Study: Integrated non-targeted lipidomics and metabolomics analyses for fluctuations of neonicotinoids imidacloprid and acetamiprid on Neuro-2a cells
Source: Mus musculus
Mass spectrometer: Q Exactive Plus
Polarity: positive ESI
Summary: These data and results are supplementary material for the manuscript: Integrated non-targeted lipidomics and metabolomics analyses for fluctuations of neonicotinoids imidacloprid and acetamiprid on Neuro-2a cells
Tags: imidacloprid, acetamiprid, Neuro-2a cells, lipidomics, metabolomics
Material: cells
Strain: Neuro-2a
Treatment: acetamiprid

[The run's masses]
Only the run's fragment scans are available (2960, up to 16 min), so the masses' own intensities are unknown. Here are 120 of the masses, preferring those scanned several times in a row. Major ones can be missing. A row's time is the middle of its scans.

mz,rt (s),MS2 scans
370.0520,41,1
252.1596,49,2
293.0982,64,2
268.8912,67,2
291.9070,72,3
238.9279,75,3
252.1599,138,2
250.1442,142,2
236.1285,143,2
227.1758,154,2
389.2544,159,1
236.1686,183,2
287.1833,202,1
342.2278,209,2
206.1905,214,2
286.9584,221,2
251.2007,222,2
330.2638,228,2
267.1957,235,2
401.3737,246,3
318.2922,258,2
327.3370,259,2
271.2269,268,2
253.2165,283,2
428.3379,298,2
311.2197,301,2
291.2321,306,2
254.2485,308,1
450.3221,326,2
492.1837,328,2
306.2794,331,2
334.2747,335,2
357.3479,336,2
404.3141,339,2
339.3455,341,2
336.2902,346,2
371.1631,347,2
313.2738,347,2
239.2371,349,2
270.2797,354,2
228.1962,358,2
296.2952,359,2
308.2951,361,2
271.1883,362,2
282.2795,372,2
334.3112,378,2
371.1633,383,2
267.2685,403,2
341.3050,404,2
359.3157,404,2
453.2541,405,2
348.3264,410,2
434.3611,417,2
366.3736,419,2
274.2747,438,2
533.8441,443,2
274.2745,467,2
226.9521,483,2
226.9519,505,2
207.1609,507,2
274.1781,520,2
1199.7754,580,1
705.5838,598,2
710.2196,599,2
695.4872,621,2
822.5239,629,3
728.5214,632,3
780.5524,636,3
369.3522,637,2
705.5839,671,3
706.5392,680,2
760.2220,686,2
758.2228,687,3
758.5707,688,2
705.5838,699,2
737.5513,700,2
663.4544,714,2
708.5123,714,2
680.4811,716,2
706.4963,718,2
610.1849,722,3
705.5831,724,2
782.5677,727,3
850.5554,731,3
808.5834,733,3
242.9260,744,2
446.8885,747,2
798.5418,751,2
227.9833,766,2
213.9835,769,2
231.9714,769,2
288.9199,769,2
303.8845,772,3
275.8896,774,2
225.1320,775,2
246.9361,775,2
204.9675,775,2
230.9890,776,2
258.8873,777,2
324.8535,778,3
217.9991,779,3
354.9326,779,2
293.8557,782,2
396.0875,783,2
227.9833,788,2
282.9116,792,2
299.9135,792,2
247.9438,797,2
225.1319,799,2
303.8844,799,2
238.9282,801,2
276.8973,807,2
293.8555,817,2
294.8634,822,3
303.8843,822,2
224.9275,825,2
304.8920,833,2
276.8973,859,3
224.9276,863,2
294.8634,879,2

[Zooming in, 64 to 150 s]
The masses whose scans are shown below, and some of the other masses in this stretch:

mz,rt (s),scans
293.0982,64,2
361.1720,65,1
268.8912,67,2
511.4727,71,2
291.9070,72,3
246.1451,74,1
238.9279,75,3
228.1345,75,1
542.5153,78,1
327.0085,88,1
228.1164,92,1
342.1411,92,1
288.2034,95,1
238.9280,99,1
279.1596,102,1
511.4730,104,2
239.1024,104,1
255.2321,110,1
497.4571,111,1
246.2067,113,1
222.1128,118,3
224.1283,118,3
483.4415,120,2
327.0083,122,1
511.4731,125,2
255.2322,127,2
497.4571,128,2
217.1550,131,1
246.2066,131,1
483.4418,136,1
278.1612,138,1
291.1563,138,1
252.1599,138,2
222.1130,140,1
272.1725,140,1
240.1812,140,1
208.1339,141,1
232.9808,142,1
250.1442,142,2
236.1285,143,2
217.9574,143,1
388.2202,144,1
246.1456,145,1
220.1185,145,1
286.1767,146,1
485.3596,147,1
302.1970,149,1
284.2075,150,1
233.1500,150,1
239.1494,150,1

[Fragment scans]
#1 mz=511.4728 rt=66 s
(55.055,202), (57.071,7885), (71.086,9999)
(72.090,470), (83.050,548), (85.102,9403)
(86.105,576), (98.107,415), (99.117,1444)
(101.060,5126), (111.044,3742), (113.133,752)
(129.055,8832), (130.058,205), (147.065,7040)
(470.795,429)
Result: Composition C32H63O4+; not identified further. Likely class: Fatty Acyls.
Peak formulas, by exact mass:
  147.065 C6H11O4+
  129.055 C6H9O3+
  113.133 C8H17+
  111.044 C6H7O2+
  101.060 C5H9O2+
  99.117 C7H15+
  85.102 C6H13+
  83.050 C5H7O+
  71.086 C5H11+
  57.071 C4H9+

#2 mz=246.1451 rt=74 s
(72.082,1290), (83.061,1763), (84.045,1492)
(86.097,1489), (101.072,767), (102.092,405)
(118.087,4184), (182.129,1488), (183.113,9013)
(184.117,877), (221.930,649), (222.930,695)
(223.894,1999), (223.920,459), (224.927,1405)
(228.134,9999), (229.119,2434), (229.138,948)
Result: Ion C10H20N3O4+, likely [M+H]+ of C10H19N3O4; structure open. Likely class: Carboxylic acids and derivatives.
Chance of each structure for C10H19N3O4 [M+H]+:
  Glutaminyl-Valine, CC(C)C(NC(=O)C(N)CCC(N)=O)C(=O)O: 0.45
  something else: 0.55
Peak formulas, by exact mass:
  229.119 C10H17N2O4+ (loss of NH3)
  228.134 C10H18N3O3+ (loss of H2O)
  183.113 C9H15N2O2+ (loss of CH5NO2)
  182.129 C9H16N3O+ (loss of CH2O2 + H2O)
  118.087 C5H12NO2+
  102.092 C5H12NO+
  101.072 C4H9N2O+
  86.097 C5H12N+
  84.045 C4H6NO+
  83.061 C4H7N2+
  72.082 C4H10N+

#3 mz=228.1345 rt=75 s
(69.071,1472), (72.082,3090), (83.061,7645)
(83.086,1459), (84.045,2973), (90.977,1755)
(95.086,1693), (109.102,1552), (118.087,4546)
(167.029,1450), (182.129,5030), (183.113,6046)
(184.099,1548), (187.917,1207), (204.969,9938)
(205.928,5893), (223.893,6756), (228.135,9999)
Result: Elutes with scan 2, and the two masses fit one molecule, C10H19N3O4, as [M+H]+ there and [M+H-H2O]+ here. So this ion is probably C10H18N3O3+.
Peak formulas, by exact mass:
  228.135 C10H18N3O3+ (precursor)
  183.113 C9H15N2O2+ (loss of CH3NO)
  182.129 C9H16N3O+ (loss of CH2O2)
  118.087 C5H12NO2+
  109.102 C8H13+
  95.086 C7H11+
  84.045 C4H6NO+
  83.086 C6H11+
  83.061 C4H7N2+
  72.082 C4H10N+
  69.071 C5H9+

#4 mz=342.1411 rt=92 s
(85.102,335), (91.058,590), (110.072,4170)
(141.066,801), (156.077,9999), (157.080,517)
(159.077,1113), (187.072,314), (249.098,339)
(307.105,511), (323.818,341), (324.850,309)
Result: Ion C13H20N5O6+, likely [M+H]+ of C13H19N5O6; structure open.
Chance of each structure for C13H19N5O6 [M+H]+:
  NCC(=O)NC(CCC(=O)O)C(=O)NC(Cc1cnc[nH]1)C(=O)O: 0.46
  something else: 0.54
Peak formulas, by exact mass:
  307.105 C13H15N4O5+ (loss of H2O + NH3)
  159.077 C6H11N2O3+
  156.077 C6H10N3O2+
  141.066 C6H9N2O2+
  110.072 C5H8N3+

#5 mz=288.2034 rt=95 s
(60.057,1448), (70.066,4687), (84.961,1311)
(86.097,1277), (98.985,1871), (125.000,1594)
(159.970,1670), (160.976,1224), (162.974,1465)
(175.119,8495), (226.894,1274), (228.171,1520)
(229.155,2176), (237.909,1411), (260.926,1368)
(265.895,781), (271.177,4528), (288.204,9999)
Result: Ion C12H26N5O3+, likely [M+H]+ of C12H25N5O3; structure open. Likely class: Carboxylic acids and derivatives.
Chance of each structure for C12H25N5O3 [M+H]+:
  Arginylleucine, CC(C)CC(NC(=O)C(N)CCCNC(=N)N)C(=O)O: 0.07
  CCC(C)C(NC(=O)C(N)CCCN=C(N)N)C(=O)O: 0.05
  LR dipeptide, CC(C)CC(N)C(=O)NC(CCCN=C(N)N)C(=O)O: 0.03
  something else: 0.85
Peak formulas, by exact mass:
  288.204 C12H26N5O3+ (precursor)
  271.177 C12H23N4O3+ (loss of NH3)
  229.155 C11H21N2O3+ (loss of CH5N3)
  228.171 C11H22N3O2+ (loss of CH4N2O)
  175.119 C6H15N4O2+
  86.097 C5H12N+
  70.066 C4H8N+

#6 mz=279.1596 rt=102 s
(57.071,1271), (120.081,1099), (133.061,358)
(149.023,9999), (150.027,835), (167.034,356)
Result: Ranked ion formulas (unconfirmed): C16H23O4+, score 0.65. Top candidate: [M+H]+ of C16H22O4. Assuming C16H23O4+: peaks explained: 149.023 C8H5O3+, 57.071 C4H9+.

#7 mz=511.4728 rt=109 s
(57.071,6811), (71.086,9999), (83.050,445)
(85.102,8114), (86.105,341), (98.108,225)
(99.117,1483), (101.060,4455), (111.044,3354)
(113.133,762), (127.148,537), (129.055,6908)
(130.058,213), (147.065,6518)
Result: Composition C32H63O4+; not identified further. Likely class: Fatty Acyls.
Peak formulas, by exact mass:
  147.065 C6H11O4+
  129.055 C6H9O3+
  127.148 C9H19+
  113.133 C8H17+
  111.044 C6H7O2+
  101.060 C5H9O2+
  99.117 C7H15+
  85.102 C6H13+
  83.050 C5H7O+
  71.086 C5H11+
  57.071 C4H9+

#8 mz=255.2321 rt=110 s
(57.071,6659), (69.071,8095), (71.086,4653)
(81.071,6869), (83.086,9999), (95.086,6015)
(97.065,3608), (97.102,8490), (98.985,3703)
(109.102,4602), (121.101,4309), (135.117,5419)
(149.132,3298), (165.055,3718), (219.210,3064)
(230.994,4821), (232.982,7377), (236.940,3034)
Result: Composition C16H31O2+; not identified further. Likely class: Fatty Acyls. Possibly formed in the source.
Peak formulas, by exact mass:
  135.117 C10H15+
  121.101 C9H13+
  109.102 C8H13+
  97.102 C7H13+
  97.065 C6H9O+
  95.086 C7H11+
  83.086 C6H11+
  81.071 C6H9+
  71.086 C5H11+
  69.071 C5H9+
  57.071 C4H9+

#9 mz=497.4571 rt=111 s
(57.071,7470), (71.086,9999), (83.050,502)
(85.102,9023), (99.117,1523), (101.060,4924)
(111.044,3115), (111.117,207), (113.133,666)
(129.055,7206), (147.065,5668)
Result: Formula only (level 4): C31H60O4, [M+H]+.
Peak formulas, by exact mass:
  147.065 C6H11O4+
  129.055 C6H9O3+
  113.133 C8H17+
  111.044 C6H7O2+
  101.060 C5H9O2+
  99.117 C7H15+
  85.102 C6H13+
  83.050 C5H7O+
  71.086 C5H11+
  57.071 C4H9+

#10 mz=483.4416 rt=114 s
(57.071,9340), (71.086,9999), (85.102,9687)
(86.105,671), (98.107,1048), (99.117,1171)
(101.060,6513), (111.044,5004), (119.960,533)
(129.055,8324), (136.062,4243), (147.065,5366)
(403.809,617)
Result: Ion C30H59O4+, likely [M+H]+ of C30H58O4; structure open. Likely class: Fatty Acyls.
Chance of each structure for C30H58O4 [M+H]+:
  bis(10-methylundecyl) hexanedioate, CC(C)CCCCCCCCCOC(=O)CCCCC(=O)OCCCCCCCCCC(C)C: 0.24
  didodecyl hexanedioate, CCCCCCCCCCCCOC(=O)CCCCC(=O)OCCCCCCCCCCCC: 0.09
  bis(2-ethyldecyl) hexanedioate, CCCCCCCCC(CC)COC(=O)CCCCC(=O)OCC(CC)CCCCCCCC: 0.05
  bis(2-butyloctyl) hexanedioate, CCCCCCC(CCCC)COC(=O)CCCCC(=O)OCC(CCCC)CCCCCC: 0.04
  something else: 0.58
Peak formulas, by exact mass:
  147.065 C6H11O4+
  129.055 C6H9O3+
  111.044 C6H7O2+
  101.060 C5H9O2+
  99.117 C7H15+
  85.102 C6H13+
  71.086 C5H11+
  57.071 C4H9+

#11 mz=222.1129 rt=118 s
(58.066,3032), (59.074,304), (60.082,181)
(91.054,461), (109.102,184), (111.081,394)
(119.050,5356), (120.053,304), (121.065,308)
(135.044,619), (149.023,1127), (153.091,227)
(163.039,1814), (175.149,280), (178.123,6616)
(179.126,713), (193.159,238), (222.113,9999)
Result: Composition C12H16NO3+; not identified further.
Chance of each structure for C12H16NO3 [M]+:
  C[N+](C)(C)CC(=O)c1ccc(C(=O)O)cc1 (in silico): 0.09
  C[N+](C)(C)C(C(=O)O)C(=O)c1ccccc1 (in silico): 0.07
  something else: 0.84
Peak formulas, by exact mass:
  222.113 C12H16NO3+ (precursor)
  178.123 C11H16NO+ (loss of CO2)
  163.039 C9H7O3+ (loss of C3H9N)
  149.023 C8H5O3+ (loss of C4H11N)
  135.044 C8H7O2+ (loss of C4H9NO)
  121.065 C8H9O+
  119.050 C8H7O+
  111.081 C7H11O+
  91.054 C7H7+
  58.066 C3H8N+

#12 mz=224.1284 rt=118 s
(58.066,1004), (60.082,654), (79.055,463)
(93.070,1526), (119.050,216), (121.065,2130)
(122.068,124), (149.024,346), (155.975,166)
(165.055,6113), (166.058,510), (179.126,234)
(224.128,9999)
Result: Composition C12H18NO3+; not identified further.
Peak formulas, by exact mass:
  224.128 C12H18NO3+ (precursor)
  165.055 C9H9O3+ (loss of C3H9N)
  121.065 C8H9O+
  93.070 C7H9+
  79.055 C6H7+
  60.082 C3H10N+
  58.066 C3H8N+

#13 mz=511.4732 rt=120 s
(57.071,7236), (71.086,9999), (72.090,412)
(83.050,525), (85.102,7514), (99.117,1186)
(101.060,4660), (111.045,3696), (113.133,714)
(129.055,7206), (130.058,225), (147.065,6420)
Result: Composition C32H63O4+; not identified further. Likely class: Fatty Acyls.
Peak formulas, by exact mass:
  147.065 C6H11O4+
  129.055 C6H9O3+
  113.133 C8H17+
  111.045 C6H7O2+
  101.060 C5H9O2+
  99.117 C7H15+
  85.102 C6H13+
  83.050 C5H7O+
  71.086 C5H11+
  57.071 C4H9+

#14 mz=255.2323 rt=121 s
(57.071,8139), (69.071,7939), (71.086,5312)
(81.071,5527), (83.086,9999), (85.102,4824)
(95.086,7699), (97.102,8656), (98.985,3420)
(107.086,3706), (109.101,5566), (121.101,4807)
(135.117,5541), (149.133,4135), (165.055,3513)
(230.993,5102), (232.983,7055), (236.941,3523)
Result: Composition C16H31O2+; not identified further. Likely class: Fatty Acyls. Possibly formed in the source.
Peak formulas, by exact mass:
  135.117 C10H15+
  121.101 C9H13+
  109.101 C8H13+
  107.086 C8H11+
  97.102 C7H13+
  95.086 C7H11+
  85.102 C6H13+
  83.086 C6H11+
  81.071 C6H9+
  71.086 C5H11+
  69.071 C5H9+
  57.071 C4H9+

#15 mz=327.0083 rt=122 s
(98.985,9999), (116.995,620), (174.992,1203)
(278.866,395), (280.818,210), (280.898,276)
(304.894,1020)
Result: Composition C9H19Cl3O4P+; not identified further. Likely class: Organic phosphoric acids and derivatives.

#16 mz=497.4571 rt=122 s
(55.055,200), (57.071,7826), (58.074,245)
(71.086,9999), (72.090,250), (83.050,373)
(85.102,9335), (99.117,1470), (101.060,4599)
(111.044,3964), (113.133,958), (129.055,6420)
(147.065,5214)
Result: Best formula C31H60O4 as [M+H]+; not identified further.
Peak formulas, by exact mass:
  147.065 C6H11O4+
  129.055 C6H9O3+
  113.133 C8H17+
  111.044 C6H7O2+
  101.060 C5H9O2+
  99.117 C7H15+
  85.102 C6H13+
  71.086 C5H11+
  57.071 C4H9+

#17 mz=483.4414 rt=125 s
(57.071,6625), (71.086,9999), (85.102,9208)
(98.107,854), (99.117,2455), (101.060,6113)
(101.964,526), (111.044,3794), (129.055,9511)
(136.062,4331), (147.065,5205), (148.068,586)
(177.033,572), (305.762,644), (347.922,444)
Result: Ion C30H59O4+, likely [M+H]+ of C30H58O4; structure open. Likely class: Fatty Acyls.
Chance of each structure for C30H58O4 [M+H]+:
  bis(10-methylundecyl) hexanedioate, CC(C)CCCCCCCCCOC(=O)CCCCC(=O)OCCCCCCCCCC(C)C: 0.24
  didodecyl hexanedioate, CCCCCCCCCCCCOC(=O)CCCCC(=O)OCCCCCCCCCCCC: 0.09
  bis(2-ethyldecyl) hexanedioate, CCCCCCCCC(CC)COC(=O)CCCCC(=O)OCC(CC)CCCCCCCC: 0.05
  bis(2-butyloctyl) hexanedioate, CCCCCCC(CCCC)COC(=O)CCCCC(=O)OCC(CCCC)CCCCCC: 0.04
  something else: 0.58
Peak formulas, by exact mass:
  147.065 C6H11O4+
  129.055 C6H9O3+
  111.044 C6H7O2+
  101.060 C5H9O2+
  99.117 C7H15+
  85.102 C6H13+
  71.086 C5H11+
  57.071 C4H9+

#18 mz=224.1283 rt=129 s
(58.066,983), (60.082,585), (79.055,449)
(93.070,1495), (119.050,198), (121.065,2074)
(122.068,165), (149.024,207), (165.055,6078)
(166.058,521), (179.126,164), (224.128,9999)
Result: Composition C12H18NO3+; not identified further.
Peak formulas, by exact mass:
  224.128 C12H18NO3+ (precursor)
  165.055 C9H9O3+ (loss of C3H9N)
  121.065 C8H9O+
  93.070 C7H9+
  79.055 C6H7+
  60.082 C3H10N+
  58.066 C3H8N+

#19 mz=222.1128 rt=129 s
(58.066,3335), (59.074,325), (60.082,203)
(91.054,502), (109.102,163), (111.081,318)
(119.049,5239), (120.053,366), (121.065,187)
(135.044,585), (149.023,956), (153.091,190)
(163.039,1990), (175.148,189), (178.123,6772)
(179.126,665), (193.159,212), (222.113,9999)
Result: Composition C12H16NO3+; not identified further.
Chance of each structure for C12H16NO3 [M]+:
  C[N+](C)(C)CC(=O)c1ccc(C(=O)O)cc1 (in silico): 0.09
  C[N+](C)(C)C(C(=O)O)C(=O)c1ccccc1 (in silico): 0.07
  something else: 0.84
Peak formulas, by exact mass:
  222.113 C12H16NO3+ (precursor)
  178.123 C11H16NO+ (loss of CO2)
  163.039 C9H7O3+ (loss of C3H9N)
  149.023 C8H5O3+ (loss of C4H11N)
  135.044 C8H7O2+ (loss of C4H9NO)
  119.049 C8H7O+
  111.081 C7H11O+
  91.054 C7H7+
  58.066 C3H8N+

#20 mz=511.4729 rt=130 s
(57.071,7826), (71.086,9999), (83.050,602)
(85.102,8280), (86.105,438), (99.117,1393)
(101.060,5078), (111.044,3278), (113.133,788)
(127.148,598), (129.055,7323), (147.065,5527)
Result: Composition C32H63O4+; not identified further. Likely class: Fatty Acyls.
Peak formulas, by exact mass:
  147.065 C6H11O4+
  129.055 C6H9O3+
  127.148 C9H19+
  113.133 C8H17+
  111.044 C6H7O2+
  101.060 C5H9O2+
  99.117 C7H15+
  85.102 C6H13+
  83.050 C5H7O+
  71.086 C5H11+
  57.071 C4H9+

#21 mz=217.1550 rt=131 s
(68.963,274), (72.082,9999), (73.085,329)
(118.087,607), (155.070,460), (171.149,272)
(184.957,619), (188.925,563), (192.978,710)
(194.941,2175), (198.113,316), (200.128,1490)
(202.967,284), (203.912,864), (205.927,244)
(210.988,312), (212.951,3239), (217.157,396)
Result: Ion C10H21N2O3+, likely [M+H]+ of C10H20N2O3; structure open. Likely class: Carboxylic acids and derivatives.
Peak formulas, by exact mass:
  217.157 C10H21N2O3+ (precursor)
  200.128 C10H18NO3+ (loss of NH3)
  118.087 C5H12NO2+ (loss of C5H9NO)
  72.082 C4H10N+

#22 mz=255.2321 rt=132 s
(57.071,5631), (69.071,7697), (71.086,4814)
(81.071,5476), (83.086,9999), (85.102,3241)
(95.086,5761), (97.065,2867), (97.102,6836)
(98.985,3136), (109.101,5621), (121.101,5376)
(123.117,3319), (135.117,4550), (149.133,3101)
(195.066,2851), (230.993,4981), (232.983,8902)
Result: Composition C16H31O2+; not identified further. Likely class: Fatty Acyls. Possibly formed in the source.
Peak formulas, by exact mass:
  135.117 C10H15+
  123.117 C9H15+
  121.101 C9H13+
  109.101 C8H13+
  97.102 C7H13+
  97.065 C6H9O+
  95.086 C7H11+
  85.102 C6H13+
  83.086 C6H11+
  81.071 C6H9+
  71.086 C5H11+
  69.071 C5H9+
  57.071 C4H9+

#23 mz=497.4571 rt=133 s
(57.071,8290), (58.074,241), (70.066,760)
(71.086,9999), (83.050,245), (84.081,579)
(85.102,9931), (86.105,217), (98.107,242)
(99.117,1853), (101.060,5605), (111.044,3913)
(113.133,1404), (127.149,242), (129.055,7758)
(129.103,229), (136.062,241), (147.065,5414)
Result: Formula only (level 4): C31H60O4, [M+H]+.
Peak formulas, by exact mass:
  147.065 C6H11O4+
  129.055 C6H9O3+
  113.133 C8H17+
  111.044 C6H7O2+
  101.060 C5H9O2+
  99.117 C7H15+
  85.102 C6H13+
  71.086 C5H11+
  57.071 C4H9+

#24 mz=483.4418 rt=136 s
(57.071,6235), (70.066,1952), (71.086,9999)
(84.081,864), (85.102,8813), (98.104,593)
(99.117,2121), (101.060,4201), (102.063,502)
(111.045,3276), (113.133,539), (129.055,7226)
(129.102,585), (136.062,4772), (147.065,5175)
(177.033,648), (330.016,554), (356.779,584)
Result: Fragments with one fitting formula: 113.133 C8H17+, 111.045 C6H7O2+, 101.060 C5H9O2+, 99.117 C7H15+, 85.102 C6H13+, 84.081 C5H10N+, 71.086 C5H11+, 70.066 C4H8N+, 57.071 C4H9+. Often a marker: 70.066 (proline immonium); isomers are possible.

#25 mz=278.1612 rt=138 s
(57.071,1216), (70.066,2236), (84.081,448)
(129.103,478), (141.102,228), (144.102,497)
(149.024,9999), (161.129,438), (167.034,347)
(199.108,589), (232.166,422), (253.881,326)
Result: Fragments with one fitting formula: 70.066 C4H8N+, 57.071 C4H9+. Often a marker: 70.066 (proline immonium); isomers are possible.

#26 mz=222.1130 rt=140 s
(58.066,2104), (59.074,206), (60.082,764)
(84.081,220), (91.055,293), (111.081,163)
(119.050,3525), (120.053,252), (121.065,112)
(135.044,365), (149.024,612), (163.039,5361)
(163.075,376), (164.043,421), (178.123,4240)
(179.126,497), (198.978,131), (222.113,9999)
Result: Composition C12H16NO3+; not identified further.
Chance of each structure for C12H16NO3 [M]+:
  C[N+](C)(C)CC(=O)c1ccc(C(=O)O)cc1 (in silico): 0.09
  C[N+](C)(C)C(C(=O)O)C(=O)c1ccccc1 (in silico): 0.07
  something else: 0.84
Peak formulas, by exact mass:
  222.113 C12H16NO3+ (precursor)
  178.123 C11H16NO+ (loss of CO2)
  163.075 C10H11O2+ (loss of C2H5NO)
  163.039 C9H7O3+ (loss of C3H9N)
  149.024 C8H5O3+ (loss of C4H11N)
  135.044 C8H7O2+ (loss of C4H9NO)
  119.050 C8H7O+
  91.055 C7H7+
  84.081 C5H10N+
  60.082 C3H10N+
  58.066 C3H8N+

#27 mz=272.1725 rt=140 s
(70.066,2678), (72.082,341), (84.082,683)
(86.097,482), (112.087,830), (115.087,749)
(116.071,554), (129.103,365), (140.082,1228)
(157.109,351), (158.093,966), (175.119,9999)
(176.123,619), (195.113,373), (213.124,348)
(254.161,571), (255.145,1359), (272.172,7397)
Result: Level 3: C11H21N5O3 | [M+H]+ | Prolylarginine or isomer | N=C(N)NCCCC(NC(=O)C1CCCN1)C(=O)O. Compound class: Organic acids and derivatives / Carboxylic acids and derivatives.
Peak formulas, by exact mass:
  272.172 C11H22N5O3+ (precursor)
  255.145 C11H19N4O3+ (loss of NH3)
  254.161 C11H20N5O2+ (loss of H2O)
  213.124 C10H17N2O3+ (loss of CH5N3)
  175.119 C6H15N4O2+ (loss of C5H7NO)
  158.093 C6H12N3O2+
  157.109 C6H13N4O+
  140.082 C6H10N3O+
  116.071 C5H10NO2+
  115.087 C5H11N2O+
  112.087 C5H10N3+
  84.082 C5H10N+
  72.082 C4H10N+
  70.066 C4H8N+

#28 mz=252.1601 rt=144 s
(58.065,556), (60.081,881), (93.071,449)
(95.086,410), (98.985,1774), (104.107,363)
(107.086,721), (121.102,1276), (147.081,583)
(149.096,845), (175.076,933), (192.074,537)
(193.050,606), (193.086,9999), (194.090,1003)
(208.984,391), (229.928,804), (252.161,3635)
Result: Composition C14H22NO3+; not identified further.
Peak formulas, by exact mass:
  252.161 C14H22NO3+ (precursor)
  193.086 C11H13O3+ (loss of C3H9N)
  175.076 C11H11O2+
  149.096 C10H13O+
  147.081 C10H11O+
  121.102 C9H13+
  107.086 C8H11+
  95.086 C7H11+
  93.071 C7H9+
  60.081 C3H10N+
  58.065 C3H8N+

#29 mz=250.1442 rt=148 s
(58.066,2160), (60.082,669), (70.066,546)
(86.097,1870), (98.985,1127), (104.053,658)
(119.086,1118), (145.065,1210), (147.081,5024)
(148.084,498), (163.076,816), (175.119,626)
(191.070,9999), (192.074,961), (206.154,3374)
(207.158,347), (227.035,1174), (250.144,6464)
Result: Tentative composition C14H20NO3+. This spectrum alone may not be enough to confirm it.
Peak formulas, by exact mass:
  250.144 C14H20NO3+ (precursor)
  206.154 C13H20NO+ (loss of CO2)
  191.070 C11H11O3+ (loss of C3H9N)
  163.076 C10H11O2+ (loss of C4H9NO)
  147.081 C10H11O+
  145.065 C10H9O+
  119.086 C9H11+
  86.097 C5H12N+
  70.066 C4H8N+
  60.082 C3H10N+
  58.066 C3H8N+

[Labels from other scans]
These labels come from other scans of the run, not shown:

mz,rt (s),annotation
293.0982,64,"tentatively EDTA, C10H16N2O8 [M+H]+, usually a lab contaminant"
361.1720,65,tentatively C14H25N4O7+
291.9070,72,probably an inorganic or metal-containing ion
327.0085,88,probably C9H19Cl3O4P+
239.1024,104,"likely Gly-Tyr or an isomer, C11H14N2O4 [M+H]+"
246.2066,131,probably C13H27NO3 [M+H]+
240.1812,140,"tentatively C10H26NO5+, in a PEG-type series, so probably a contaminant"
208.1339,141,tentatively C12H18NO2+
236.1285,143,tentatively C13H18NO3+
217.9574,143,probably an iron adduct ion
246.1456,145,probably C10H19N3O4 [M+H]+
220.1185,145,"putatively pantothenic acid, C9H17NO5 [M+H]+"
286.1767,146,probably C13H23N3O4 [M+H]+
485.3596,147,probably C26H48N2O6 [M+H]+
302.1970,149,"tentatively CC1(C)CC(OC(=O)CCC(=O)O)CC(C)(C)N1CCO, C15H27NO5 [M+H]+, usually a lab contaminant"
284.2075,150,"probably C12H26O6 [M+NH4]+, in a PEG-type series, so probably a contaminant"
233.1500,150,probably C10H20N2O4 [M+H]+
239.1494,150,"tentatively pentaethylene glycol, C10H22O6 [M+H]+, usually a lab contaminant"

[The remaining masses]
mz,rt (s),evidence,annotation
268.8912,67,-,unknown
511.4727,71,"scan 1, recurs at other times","C32H63O4+ (perhaps background, or a peak's tail)"
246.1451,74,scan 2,probably C10H19N3O4 [M+H]+
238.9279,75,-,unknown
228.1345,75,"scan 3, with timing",probably [M+H-H2O]+ of the molecule that gives 246.1451 (C10H19N3O4)
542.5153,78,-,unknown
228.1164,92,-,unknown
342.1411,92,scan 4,probably C13H19N5O6 [M+H]+
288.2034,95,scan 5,probably C12H25N5O3 [M+H]+
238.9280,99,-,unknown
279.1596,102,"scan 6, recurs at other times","unknown (perhaps background, or a peak's tail)"
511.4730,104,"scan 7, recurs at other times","C32H63O4+ (perhaps background, or a peak's tail)"
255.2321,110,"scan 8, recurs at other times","C16H31O2+ (perhaps background, or a peak's tail)"
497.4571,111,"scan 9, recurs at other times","probably C31H60O4 [M+H]+ (perhaps background, or a peak's tail)"
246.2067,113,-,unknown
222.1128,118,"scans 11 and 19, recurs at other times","C12H16NO3+ (perhaps background, or a peak's tail)"
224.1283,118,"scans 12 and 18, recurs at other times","C12H18NO3+ (perhaps background, or a peak's tail)"
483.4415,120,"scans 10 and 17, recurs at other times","probably C30H58O4 [M+H]+ (perhaps background, or a peak's tail)"
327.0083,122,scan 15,C9H19Cl3O4P+
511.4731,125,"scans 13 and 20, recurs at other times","C32H63O4+ (perhaps background, or a peak's tail)"
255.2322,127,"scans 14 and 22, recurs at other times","C16H31O2+ (perhaps background, or a peak's tail)"
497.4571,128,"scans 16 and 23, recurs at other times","probably C31H60O4 [M+H]+ (perhaps background, or a peak's tail)"
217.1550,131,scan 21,probably C10H20N2O3 [M+H]+
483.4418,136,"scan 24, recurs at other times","unknown (perhaps background, or a peak's tail)"
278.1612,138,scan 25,unknown
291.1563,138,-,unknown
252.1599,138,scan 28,C14H22NO3+
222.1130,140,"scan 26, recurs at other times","C12H16NO3+ (perhaps background, or a peak's tail)"
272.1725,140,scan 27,"tentatively Prolylarginine or an isomer, C11H21N5O3 [M+H]+"
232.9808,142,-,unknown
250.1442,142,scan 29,tentatively C14H20NO3+
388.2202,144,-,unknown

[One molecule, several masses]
- At 74 s, 2 masses probably come from one molecule, C10H19N3O4: 246.1451 [M+H]+ and 228.1345 [M+H-H2O]+.